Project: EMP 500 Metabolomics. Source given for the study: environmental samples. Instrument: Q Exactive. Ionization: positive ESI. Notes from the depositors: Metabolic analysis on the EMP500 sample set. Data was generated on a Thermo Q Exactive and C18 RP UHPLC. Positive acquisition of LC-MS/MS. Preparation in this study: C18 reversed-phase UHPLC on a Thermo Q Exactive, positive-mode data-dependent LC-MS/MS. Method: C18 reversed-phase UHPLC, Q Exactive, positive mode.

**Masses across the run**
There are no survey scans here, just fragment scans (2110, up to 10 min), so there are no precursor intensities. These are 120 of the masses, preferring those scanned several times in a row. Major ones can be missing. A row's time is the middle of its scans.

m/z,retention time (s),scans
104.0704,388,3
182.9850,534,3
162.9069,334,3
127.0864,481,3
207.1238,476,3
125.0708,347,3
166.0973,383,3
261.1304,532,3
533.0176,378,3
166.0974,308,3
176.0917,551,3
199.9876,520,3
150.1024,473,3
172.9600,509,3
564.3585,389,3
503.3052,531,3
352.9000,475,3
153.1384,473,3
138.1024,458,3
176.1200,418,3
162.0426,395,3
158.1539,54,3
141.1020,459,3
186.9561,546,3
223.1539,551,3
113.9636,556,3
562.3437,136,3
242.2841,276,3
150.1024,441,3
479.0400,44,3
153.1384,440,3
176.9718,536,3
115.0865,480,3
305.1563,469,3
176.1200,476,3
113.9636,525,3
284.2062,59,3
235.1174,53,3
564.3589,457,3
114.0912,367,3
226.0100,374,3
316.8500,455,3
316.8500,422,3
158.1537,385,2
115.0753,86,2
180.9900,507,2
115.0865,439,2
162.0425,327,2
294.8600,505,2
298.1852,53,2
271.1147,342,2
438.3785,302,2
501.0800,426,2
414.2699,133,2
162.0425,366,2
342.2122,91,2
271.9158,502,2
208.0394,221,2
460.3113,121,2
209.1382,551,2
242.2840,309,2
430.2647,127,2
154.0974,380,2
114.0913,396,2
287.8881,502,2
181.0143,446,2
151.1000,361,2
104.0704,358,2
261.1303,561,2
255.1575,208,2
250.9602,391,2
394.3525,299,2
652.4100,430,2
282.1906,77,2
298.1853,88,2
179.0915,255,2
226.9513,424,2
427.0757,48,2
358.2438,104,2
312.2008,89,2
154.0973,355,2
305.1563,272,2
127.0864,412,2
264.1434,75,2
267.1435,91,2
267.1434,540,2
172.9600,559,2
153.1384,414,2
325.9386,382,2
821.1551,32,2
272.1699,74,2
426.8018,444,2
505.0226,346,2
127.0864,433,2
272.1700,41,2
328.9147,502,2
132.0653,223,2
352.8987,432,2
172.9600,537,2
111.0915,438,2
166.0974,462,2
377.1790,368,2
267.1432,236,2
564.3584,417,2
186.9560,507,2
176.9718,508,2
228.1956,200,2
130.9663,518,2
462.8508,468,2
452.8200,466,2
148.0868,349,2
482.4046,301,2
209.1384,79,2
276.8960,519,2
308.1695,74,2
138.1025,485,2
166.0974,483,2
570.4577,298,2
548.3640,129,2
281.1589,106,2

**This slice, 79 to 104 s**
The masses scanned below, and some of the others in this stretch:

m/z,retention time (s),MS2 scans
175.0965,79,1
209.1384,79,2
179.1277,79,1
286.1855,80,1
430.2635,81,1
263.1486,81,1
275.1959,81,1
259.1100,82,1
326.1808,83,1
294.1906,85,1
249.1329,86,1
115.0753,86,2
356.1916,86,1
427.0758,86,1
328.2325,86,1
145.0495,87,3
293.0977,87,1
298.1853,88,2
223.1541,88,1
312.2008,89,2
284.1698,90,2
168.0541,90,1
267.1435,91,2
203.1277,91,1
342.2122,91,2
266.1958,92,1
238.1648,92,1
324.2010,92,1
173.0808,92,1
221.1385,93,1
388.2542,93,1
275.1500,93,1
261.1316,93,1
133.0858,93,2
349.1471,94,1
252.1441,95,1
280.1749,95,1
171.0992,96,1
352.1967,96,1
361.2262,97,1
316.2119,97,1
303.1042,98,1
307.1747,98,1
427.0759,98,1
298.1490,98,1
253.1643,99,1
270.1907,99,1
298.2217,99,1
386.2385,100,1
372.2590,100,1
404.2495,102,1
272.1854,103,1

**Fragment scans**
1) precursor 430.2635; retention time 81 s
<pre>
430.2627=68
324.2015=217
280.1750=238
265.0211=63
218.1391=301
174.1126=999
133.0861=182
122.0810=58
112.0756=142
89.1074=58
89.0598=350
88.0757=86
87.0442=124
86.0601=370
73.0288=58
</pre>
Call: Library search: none. Candidate ion formulas, none certain: C18H40NO10+ 0.27. Fragments with one fitting formula: 174.1126 C8H16NO3+, 122.0810 C4H12NO3+, 112.0756 C6H10NO+, 89.1074 C4H13N2+, 89.0598 C4H9O2+, 88.0757 C4H10NO+, 87.0442 C4H7O2+, 86.0601 C4H8NO+, 73.0288 C3H5O2+.

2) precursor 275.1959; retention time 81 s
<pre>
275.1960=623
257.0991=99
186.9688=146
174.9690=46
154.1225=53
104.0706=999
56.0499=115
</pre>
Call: The ion is C13H27N2O4+. Estimated probability 0.95.
Peaks: 275.1960: C13H27N2O4+ (precursor); 154.1225: C9H16NO+; 104.0706: C4H10NO2+; 56.0499: C3H6N+
Structure candidates for C13H26N2O4 [M+H]+, most likely first: NCC1(CC(=O)NC(CO)(CO)CO)CCCCC1, p=0.14; something else, p=0.86

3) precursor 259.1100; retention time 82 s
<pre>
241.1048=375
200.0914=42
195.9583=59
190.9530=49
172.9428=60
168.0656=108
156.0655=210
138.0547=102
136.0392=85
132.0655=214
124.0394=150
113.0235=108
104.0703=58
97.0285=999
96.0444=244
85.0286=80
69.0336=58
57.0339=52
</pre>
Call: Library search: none. No confident formula. Fragments with one fitting formula: 168.0656 C8H10NO3+, 156.0655 C7H10NO3+, 138.0547 C7H8NO2+, 132.0655 C5H10NO3+, 124.0394 C6H6NO2+, 113.0235 C5H5O3+, 104.0703 C4H10NO2+, 97.0285 C5H5O2+, 96.0444 C5H6NO+, 85.0286 C4H5O2+, 69.0336 C4H5O+, 57.0339 C3H5O+.

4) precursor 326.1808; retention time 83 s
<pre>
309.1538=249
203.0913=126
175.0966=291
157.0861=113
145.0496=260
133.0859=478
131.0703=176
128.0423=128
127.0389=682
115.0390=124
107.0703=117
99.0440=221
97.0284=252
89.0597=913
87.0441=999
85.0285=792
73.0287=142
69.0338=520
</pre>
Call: Ion C13H28NO8+, likely [M+NH4]+ of C13H24O8; structure open. Estimated probability 0.94.
Peaks: 309.1538: C13H25O8+; 175.0966: C8H15O4+; 157.0861: C8H13O3+; 145.0496: C6H9O4+; 131.0703: C6H11O3+; 127.0389: C6H7O3+; 115.0390: C5H7O3+; 107.0703: C4H11O3+; 99.0440: C5H7O2+; 97.0284: C5H5O2+; 89.0597: C4H9O2+; 87.0441: C4H7O2+; 85.0285: C4H5O2+; 73.0287: C3H5O2+; 69.0338: C4H5O+

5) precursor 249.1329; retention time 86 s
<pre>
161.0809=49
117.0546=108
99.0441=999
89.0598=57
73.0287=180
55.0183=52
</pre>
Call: The ion is C11H21O6+. Estimated probability 0.99.
Peaks: 161.0809: C7H13O4+; 117.0546: C5H9O3+; 99.0441: C5H7O2+; 89.0598: C4H9O2+; 73.0287: C3H5O2+; 55.0183: C3H3O+

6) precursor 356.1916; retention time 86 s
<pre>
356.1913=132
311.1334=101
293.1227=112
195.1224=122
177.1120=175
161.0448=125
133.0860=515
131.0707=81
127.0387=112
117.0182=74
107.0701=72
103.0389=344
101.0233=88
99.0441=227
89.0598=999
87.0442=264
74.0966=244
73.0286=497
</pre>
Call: Best ion formula, uncertain: C14H30NO9+. Estimated probability 0.69.
Peaks: 356.1913: C14H30NO9+ (precursor); 311.1334: C12H23O9+; 293.1227: C12H21O8+; 195.1224: C8H19O5+; 177.1120: C8H17O4+; 161.0448: C6H9O5+; 131.0707: C6H11O3+; 127.0387: C6H7O3+; 117.0182: C4H5O4+; 107.0701: C4H11O3+; 103.0389: C4H7O3+; 101.0233: C4H5O3+; 99.0441: C5H7O2+; 89.0598: C4H9O2+; 87.0442: C4H7O2+; 73.0286: C3H5O2+

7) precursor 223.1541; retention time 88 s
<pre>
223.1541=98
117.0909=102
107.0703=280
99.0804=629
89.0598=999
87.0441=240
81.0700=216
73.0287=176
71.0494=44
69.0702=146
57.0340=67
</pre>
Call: Ion C10H23O5+, likely [M+H]+ of C10H22O5; structure open. Estimated probability 0.97.
Peaks: 223.1541: C10H23O5+ (precursor); 117.0909: C6H13O2+; 107.0703: C4H11O3+; 99.0804: C6H11O+; 89.0598: C4H9O2+; 87.0441: C4H7O2+; 81.0700: C6H9+; 73.0287: C3H5O2+; 71.0494: C4H7O+; 69.0702: C5H9+; 57.0340: C3H5O+
Structure candidates for C10H22O5 [M+H]+, most likely first: 2-ethyl-2-[2-(2-hydroxyethoxy)ethoxymethyl]propane-1,3-diol, CCC(CO)(CO)COCCOCCO, p=0.45; something else, p=0.55

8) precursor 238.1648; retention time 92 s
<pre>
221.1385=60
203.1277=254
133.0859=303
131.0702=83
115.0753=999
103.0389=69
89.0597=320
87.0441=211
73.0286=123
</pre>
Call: Ion C10H24NO5+, likely [M+NH4]+ of C10H20O5; structure open. Estimated probability 0.99. Class: Organooxygen compounds.
Peaks: 221.1385: C10H21O5+; 203.1277: C10H19O4+; 115.0753: C6H11O2+; 103.0389: C4H7O3+; 89.0597: C4H9O2+; 87.0441: C4H7O2+; 73.0286: C3H5O2+
Structure candidates for C10H20O5 [M+NH4]+, most likely first: 4-[2-[2-(2-hydroxyethoxy)ethoxy]ethoxy]butan-2-one, CC(=O)CCOCCOCCOCCO, p=0.41; 2-[2-[2-(2-ethenoxyethoxy)ethoxy]ethoxy]ethanol, C=COCCOCCOCCOCCO, p=0.13; something else, p=0.46

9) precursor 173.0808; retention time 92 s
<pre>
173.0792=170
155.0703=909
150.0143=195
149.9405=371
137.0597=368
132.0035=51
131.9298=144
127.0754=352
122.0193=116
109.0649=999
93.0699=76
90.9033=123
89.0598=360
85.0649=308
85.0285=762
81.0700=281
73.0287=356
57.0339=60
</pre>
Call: The ion is C8H13O4+. Estimated probability 1.00.
Peaks: 173.0792: C8H13O4+ (precursor); 155.0703: C8H11O3+; 137.0597: C8H9O2+; 127.0754: C7H11O2+; 109.0649: C7H9O+; 93.0699: C7H9+; 89.0598: C4H9O2+; 85.0649: C5H9O+; 85.0285: C4H5O2+; 81.0700: C6H9+; 73.0287: C3H5O2+; 57.0339: C3H5O+

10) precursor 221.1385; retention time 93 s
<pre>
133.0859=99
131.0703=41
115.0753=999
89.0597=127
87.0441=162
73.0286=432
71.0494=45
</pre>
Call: Elutes with scan 8, and together they fit one molecule, C10H20O5, as [M+NH4]+ there and [M+H]+ here. The ion is then C10H21O5+.
Peaks: 131.0703: C6H11O3+; 115.0753: C6H11O2+; 89.0597: C4H9O2+; 87.0441: C4H7O2+; 73.0286: C3H5O2+; 71.0494: C4H7O+
Structure candidates for C10H20O5 [M+H]+, most likely first: 4-[2-[2-(2-hydroxyethoxy)ethoxy]ethoxy]butan-2-one, CC(=O)CCOCCOCCOCCO, p=0.46; 2-[2-[2-(2-ethenoxyethoxy)ethoxy]ethoxy]ethanol, C=COCCOCCOCCOCCO, p=0.09; something else, p=0.45

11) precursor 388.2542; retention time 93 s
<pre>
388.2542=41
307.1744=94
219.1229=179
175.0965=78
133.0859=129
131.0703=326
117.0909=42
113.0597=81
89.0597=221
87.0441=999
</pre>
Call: Tentatively Octaethylene glycol, OCCOCCOCCOCCOCCOCCOCCOCCO (C16H34O9, [M+NH4]+). Estimated probability 0.66.
Peaks: 388.2542: C16H38NO9+ (precursor); 307.1744: C14H27O7+; 175.0965: C8H15O4+; 131.0703: C6H11O3+; 117.0909: C6H13O2+; 113.0597: C6H9O2+; 89.0597: C4H9O2+; 87.0441: C4H7O2+
Structure candidates for C16H34O9 [M+NH4]+, most likely first: Octaethylene glycol, OCCOCCOCCOCCOCCOCCOCCOCCO, p=0.66; something else, p=0.34

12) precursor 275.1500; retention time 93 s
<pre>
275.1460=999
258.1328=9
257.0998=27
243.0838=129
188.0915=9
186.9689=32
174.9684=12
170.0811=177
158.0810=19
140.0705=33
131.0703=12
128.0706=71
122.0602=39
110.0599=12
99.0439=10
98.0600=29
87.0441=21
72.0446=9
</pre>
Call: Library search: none. No confident formula. Fragments with one fitting formula: 140.0705 C7H10NO2+, 131.0703 C6H11O3+, 128.0706 C6H10NO2+, 122.0602 C7H8NO+, 110.0599 C6H8NO+, 99.0439 C5H7O2+, 98.0600 C5H8NO+, 87.0441 C4H7O2+.

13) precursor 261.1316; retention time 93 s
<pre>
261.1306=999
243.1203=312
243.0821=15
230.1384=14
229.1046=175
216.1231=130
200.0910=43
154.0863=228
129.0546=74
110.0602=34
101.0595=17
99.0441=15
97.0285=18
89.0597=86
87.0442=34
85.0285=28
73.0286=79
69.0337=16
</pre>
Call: Tentatively pentaethylene glycol, OCCOCCOCCOCCOCCO (C10H22O6, [M+Na]+). This ion alone may not settle the call. Estimated probability 0.54.
Peaks: 261.1306: C10H22NaO6+ (precursor); 243.1203: C10H20NaO5+; 229.1046: C9H18NaO5+; 129.0546: C6H9O3+; 101.0595: C5H9O2+; 99.0441: C5H7O2+; 97.0285: C5H5O2+; 89.0597: C4H9O2+; 87.0442: C4H7O2+; 85.0285: C4H5O2+; 73.0286: C3H5O2+; 69.0337: C4H5O+

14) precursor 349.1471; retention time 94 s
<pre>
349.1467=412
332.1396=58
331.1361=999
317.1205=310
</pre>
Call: Ion C13H26NaO9+, likely [M+Na]+ of C13H26O9; structure open. Estimated probability 0.83.
Peaks: 349.1467: C13H26NaO9+ (precursor); 331.1361: C13H24NaO8+; 317.1205: C12H22NaO8+

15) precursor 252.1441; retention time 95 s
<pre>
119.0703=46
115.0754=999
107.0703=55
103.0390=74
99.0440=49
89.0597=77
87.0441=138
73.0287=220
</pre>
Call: Ion C10H22NO6+, likely [M+NH4]+ of C10H18O6; structure open. Estimated probability 0.99.
Peaks: 119.0703: C5H11O3+; 115.0754: C6H11O2+; 107.0703: C4H11O3+; 103.0390: C4H7O3+; 99.0440: C5H7O2+; 89.0597: C4H9O2+; 87.0441: C4H7O2+; 73.0287: C3H5O2+

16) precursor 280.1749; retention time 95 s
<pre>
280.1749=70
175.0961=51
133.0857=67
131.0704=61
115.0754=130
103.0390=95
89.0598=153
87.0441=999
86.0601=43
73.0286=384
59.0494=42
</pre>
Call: Best ion formula, uncertain: C12H26NO6+. This ion alone may not settle the call. Estimated probability 0.88.
Peaks: 280.1749: C12H26NO6+ (precursor); 175.0961: C8H15O4+; 131.0704: C6H11O3+; 115.0754: C6H11O2+; 103.0390: C4H7O3+; 89.0598: C4H9O2+; 87.0441: C4H7O2+; 86.0601: C4H8NO+; 73.0286: C3H5O2+; 59.0494: C3H7O+

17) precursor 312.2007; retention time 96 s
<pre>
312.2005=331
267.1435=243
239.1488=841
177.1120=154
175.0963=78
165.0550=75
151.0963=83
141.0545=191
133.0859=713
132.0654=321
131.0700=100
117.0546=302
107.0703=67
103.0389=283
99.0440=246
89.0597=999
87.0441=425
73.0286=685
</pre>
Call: The ion is C13H30NO7+. A better scan would help confirm this. Estimated probability 0.90.
Peaks: 312.2005: C13H30NO7+ (precursor); 267.1435: C11H23O7+; 239.1488: C10H23O6+; 177.1120: C8H17O4+; 165.0550: C9H9O3+; 151.0963: C6H15O4+; 141.0545: C7H9O3+; 131.0700: C6H11O3+; 117.0546: C5H9O3+; 107.0703: C4H11O3+; 103.0389: C4H7O3+; 99.0440: C5H7O2+; 89.0597: C4H9O2+; 87.0441: C4H7O2+; 73.0286: C3H5O2+

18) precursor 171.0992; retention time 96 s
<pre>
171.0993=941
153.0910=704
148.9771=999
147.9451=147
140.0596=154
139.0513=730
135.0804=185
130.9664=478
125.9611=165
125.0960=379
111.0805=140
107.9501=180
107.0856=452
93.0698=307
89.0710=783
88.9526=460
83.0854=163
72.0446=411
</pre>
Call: The ion is C7H16NaO3+. This ion alone may not settle the call. Some main peaks are unassigned, so the spectrum may be mixed.

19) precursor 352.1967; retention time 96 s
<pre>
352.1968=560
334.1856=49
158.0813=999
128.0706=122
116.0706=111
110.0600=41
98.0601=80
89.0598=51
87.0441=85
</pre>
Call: The ion is C15H30NO8+. Estimated probability 0.95.
Peaks: 352.1968: C15H30NO8+ (precursor); 334.1856: C15H28NO7+; 158.0813: C7H12NO3+; 128.0706: C6H10NO2+; 116.0706: C5H10NO2+; 110.0600: C6H8NO+; 98.0601: C5H8NO+; 89.0598: C4H9O2+; 87.0441: C4H7O2+

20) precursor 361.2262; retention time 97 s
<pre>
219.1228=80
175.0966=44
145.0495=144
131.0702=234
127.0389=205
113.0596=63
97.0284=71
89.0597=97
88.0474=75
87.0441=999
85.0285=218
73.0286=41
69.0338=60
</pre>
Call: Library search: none. No confident formula. Fragments with one fitting formula: 145.0495 C6H9O4+, 131.0702 C6H11O3+, 127.0389 C6H7O3+, 113.0596 C6H9O2+, 97.0284 C5H5O2+, 89.0597 C4H9O2+, 87.0441 C4H7O2+, 85.0285 C4H5O2+, 69.0338 C4H5O+.

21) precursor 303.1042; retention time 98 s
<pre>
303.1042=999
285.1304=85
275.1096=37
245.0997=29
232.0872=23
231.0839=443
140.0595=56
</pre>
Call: Ion C11H20NaO8+, likely [M+Na]+ of C11H20O8; structure open. A better scan would help confirm this. Estimated probability 0.74.
Peaks: 303.1042: C11H20NaO8+ (precursor); 275.1096: C10H20NaO7+; 245.0997: C9H18NaO6+; 231.0839: C8H16NaO6+

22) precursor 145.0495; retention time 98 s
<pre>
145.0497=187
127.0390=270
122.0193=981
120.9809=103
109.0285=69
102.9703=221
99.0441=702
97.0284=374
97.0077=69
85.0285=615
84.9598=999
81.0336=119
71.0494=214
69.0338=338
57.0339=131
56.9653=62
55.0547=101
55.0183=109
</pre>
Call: Best ion formula, uncertain: C6H9O4+. Estimated probability 0.88.
Peaks: 145.0497: C6H9O4+ (precursor); 127.0390: C6H7O3+; 109.0285: C6H5O2+; 99.0441: C5H7O2+; 97.0284: C5H5O2+; 85.0285: C4H5O2+; 81.0336: C5H5O+; 71.0494: C4H7O+; 69.0338: C4H5O+; 57.0339: C3H5O+; 55.0547: C4H7+; 55.0183: C3H3O+

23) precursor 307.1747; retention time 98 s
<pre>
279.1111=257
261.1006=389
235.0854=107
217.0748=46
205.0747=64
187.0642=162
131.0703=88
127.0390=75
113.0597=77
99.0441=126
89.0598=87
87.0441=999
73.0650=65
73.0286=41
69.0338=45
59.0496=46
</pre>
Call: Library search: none. No confident formula. Fragments with one fitting formula: 131.0703 C6H11O3+, 113.0597 C6H9O2+, 99.0441 C5H7O2+, 89.0598 C4H9O2+, 87.0441 C4H7O2+, 73.0650 C4H9O+.

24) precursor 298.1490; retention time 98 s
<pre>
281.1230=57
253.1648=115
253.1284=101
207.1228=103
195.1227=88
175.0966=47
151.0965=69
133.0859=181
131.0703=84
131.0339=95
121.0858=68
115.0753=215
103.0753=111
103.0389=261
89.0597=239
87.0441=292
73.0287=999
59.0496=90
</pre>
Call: Elutes with scan 21, and together they fit one molecule, C11H20O8, as [M+Na]+ there and [M+NH4]+ here. The ion is then C11H24NO8+.
Peaks: 281.1230: C11H21O8+; 253.1284: C10H21O7+; 207.1228: C9H19O5+; 195.1227: C8H19O5+; 175.0966: C8H15O4+; 151.0965: C6H15O4+; 131.0703: C6H11O3+; 131.0339: C5H7O4+; 121.0858: C5H13O3+; 115.0753: C6H11O2+; 103.0753: C5H11O2+; 103.0389: C4H7O3+; 89.0597: C4H9O2+; 87.0441: C4H7O2+; 73.0287: C3H5O2+; 59.0496: C3H7O+
Structure candidates for C11H20O8 [M+NH4]+, most likely first: O=COCCOCCOCCOCCOCC(=O)O (in silico), p=0.10; something else, p=0.90

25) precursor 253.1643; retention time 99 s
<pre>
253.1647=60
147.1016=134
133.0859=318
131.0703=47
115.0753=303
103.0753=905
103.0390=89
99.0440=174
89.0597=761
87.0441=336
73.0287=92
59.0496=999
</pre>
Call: Formula C11H24O6, ion [M+H]+. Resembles 2,5,8,11,14-Pentaoxahexadecan-16-ol (COCCOCCOCCOCCOCCO) but not peak for peak; possibly an isomer.
Peaks: 253.1647: C11H25O6+ (precursor); 147.1016: C7H15O3+; 103.0753: C5H11O2+; 89.0597: C4H9O2+; 87.0441: C4H7O2+; 59.0496: C3H7O+

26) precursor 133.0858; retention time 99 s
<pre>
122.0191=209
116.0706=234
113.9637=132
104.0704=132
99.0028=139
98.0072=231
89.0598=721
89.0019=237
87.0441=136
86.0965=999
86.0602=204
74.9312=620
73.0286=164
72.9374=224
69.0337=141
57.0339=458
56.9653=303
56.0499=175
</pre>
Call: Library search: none. No confident formula. Losses from the precursor: C2H6O to 87.0441. Fragments with one fitting formula: 104.0704 C4H10NO2+, 89.0598 C4H9O2+, 87.0441 C4H7O2+, 86.0602 C4H8NO+, 73.0286 C3H5O2+, 57.0339 C3H5O+, 56.0499 C3H6N+.

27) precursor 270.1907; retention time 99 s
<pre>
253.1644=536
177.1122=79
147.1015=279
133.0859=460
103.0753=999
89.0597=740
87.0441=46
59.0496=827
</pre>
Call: Comes out with scan 25, and the two masses fit one molecule, C11H24O6, as [M+H]+ there and [M+NH4]+ here. Best structure, with high confidence: 2,5,8,11,14-Pentaoxahexadecan-16-ol, COCCOCCOCCOCCOCCO (C11H24O6, [M+NH4]+). Estimated probability 0.93.
Peaks: 253.1644: C11H25O6+; 177.1122: C8H17O4+; 147.1015: C7H15O3+; 103.0753: C5H11O2+; 89.0597: C4H9O2+; 87.0441: C4H7O2+; 59.0496: C3H7O+
Structure candidates for C11H24O6 [M+NH4]+, most likely first: 2,5,8,11,14-Pentaoxahexadecan-16-ol, COCCOCCOCCOCCOCCO, p=0.93; something else, p=0.07

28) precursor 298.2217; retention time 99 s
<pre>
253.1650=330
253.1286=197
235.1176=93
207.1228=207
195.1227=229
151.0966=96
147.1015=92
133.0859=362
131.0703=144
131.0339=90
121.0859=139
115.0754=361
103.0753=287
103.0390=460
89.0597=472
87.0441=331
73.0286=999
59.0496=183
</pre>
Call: Ion C13H32NO6+, likely [M+NH4]+ of C13H28O6; structure open. A better scan would help confirm this. Estimated probability 0.82.
Peaks: 253.1650: C11H25O6+; 195.1227: C8H19O5+; 151.0966: C6H15O4+; 147.1015: C7H15O3+; 131.0703: C6H11O3+; 131.0339: C5H7O4+; 121.0859: C5H13O3+; 115.0754: C6H11O2+; 103.0753: C5H11O2+; 103.0390: C4H7O3+; 89.0597: C4H9O2+; 87.0441: C4H7O2+; 73.0286: C3H5O2+; 59.0496: C3H7O+

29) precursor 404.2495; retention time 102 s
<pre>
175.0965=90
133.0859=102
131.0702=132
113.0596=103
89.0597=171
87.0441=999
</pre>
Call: Best ion formula, uncertain: C16H38NO10+. This ion alone may not settle the call. Estimated probability 0.75.
Peaks: 175.0965: C8H15O4+; 131.0702: C6H11O3+; 113.0596: C6H9O2+; 89.0597: C4H9O2+; 87.0441: C4H7O2+

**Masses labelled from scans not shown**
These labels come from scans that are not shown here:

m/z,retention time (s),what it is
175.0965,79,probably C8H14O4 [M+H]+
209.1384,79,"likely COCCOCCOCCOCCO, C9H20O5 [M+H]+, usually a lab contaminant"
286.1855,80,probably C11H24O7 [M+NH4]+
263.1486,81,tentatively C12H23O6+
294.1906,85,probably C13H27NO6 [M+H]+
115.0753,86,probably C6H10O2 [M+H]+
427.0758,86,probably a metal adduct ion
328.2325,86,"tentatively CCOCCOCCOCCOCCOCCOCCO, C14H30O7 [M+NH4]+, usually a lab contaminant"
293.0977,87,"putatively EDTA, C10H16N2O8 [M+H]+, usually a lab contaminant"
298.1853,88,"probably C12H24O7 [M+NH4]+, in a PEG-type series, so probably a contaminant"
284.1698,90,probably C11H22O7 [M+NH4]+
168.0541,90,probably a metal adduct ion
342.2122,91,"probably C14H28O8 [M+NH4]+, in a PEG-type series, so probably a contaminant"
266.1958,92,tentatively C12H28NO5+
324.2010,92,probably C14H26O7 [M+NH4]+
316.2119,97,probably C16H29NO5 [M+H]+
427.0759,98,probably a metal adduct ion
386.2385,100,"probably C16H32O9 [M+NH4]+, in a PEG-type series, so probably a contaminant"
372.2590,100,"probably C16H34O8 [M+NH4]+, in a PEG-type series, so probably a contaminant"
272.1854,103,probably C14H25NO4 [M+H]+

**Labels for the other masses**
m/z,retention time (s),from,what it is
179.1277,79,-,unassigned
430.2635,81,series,"likely a PEG-type polymer or detergent, one of a series with steps of C2H4O"
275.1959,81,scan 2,C13H27N2O4+
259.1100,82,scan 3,unassigned
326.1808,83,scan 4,probably C13H24O8 [M+NH4]+
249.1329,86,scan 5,C11H21O6+
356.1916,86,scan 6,tentatively C14H30NO9+
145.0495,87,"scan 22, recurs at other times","tentatively C6H9O4+ (perhaps background, or a peak's tail)"
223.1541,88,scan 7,probably C10H22O5 [M+H]+
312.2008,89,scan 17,"probably C13H30NO7+, in a PEG-type series, so probably a contaminant"
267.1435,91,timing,probably [M+H]+ of the molecule that gives 284.1698 (C11H22O7)
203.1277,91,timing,probably [M+H-H2O]+ of the molecule that gives 221.1385 (C10H20O5)
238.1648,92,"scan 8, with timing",probably [M+NH4]+ of the molecule that gives 221.1385 (C10H20O5)
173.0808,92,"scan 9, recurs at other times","C8H13O4+ (perhaps background, or a peak's tail)"
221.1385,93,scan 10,probably C10H20O5 [M+H]+
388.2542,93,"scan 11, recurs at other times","tentatively Octaethylene glycol, C16H34O9 [M+NH4]+, usually a lab contaminant (perhaps background, or a peak's tail)"
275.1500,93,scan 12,unassigned
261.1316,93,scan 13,"tentatively pentaethylene glycol, C10H22O6 [M+Na]+, usually a lab contaminant"
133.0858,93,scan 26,unassigned
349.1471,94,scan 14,probably C13H26O9 [M+Na]+
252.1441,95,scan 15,"probably C10H18O6 [M+NH4]+, in a PEG-type series, so probably a contaminant"
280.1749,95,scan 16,tentatively C12H26NO6+
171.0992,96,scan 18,probably C7H16NaO3+ (the spectrum may be mixed)
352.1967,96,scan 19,C15H30NO8+
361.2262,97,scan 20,unassigned
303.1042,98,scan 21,probably C11H20O8 [M+Na]+
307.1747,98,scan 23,unassigned
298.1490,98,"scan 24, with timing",probably [M+NH4]+ of the molecule that gives 303.1042 (C11H20O8)
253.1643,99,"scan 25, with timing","probably [M+H]+ of the molecule that gives 270.1907 (2,5,8,11,14-Pentaoxahexadecan-16-ol), usually a lab contaminant"
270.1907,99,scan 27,"2,5,8,11,14-Pentaoxahexadecan-16-ol, C11H24O6 [M+NH4]+, usually a lab contaminant"
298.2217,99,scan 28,probably C13H28O6 [M+NH4]+
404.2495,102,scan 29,tentatively C16H38NO10+

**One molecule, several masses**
- At 90 s, 2 masses probably come from one molecule, C11H22O7: 284.1698 [M+NH4]+ and 267.1435 [M+H]+.
- At 93 s, 3 masses probably come from one molecule, C10H20O5: 221.1385 [M+H]+, 238.1648 [M+NH4]+ and 203.1277 [M+H-H2O]+.
- At 98 s, 2 masses probably come from one molecule, C11H20O8: 303.1042 [M+Na]+ and 298.1490 [M+NH4]+.
- At 99 s, 2 masses probably come from one molecule, 2,5,8,11,14-Pentaoxahexadecan-16-ol (C11H24O6), usually a lab contaminant: 270.1907 [M+NH4]+ and 253.1643 [M+H]+.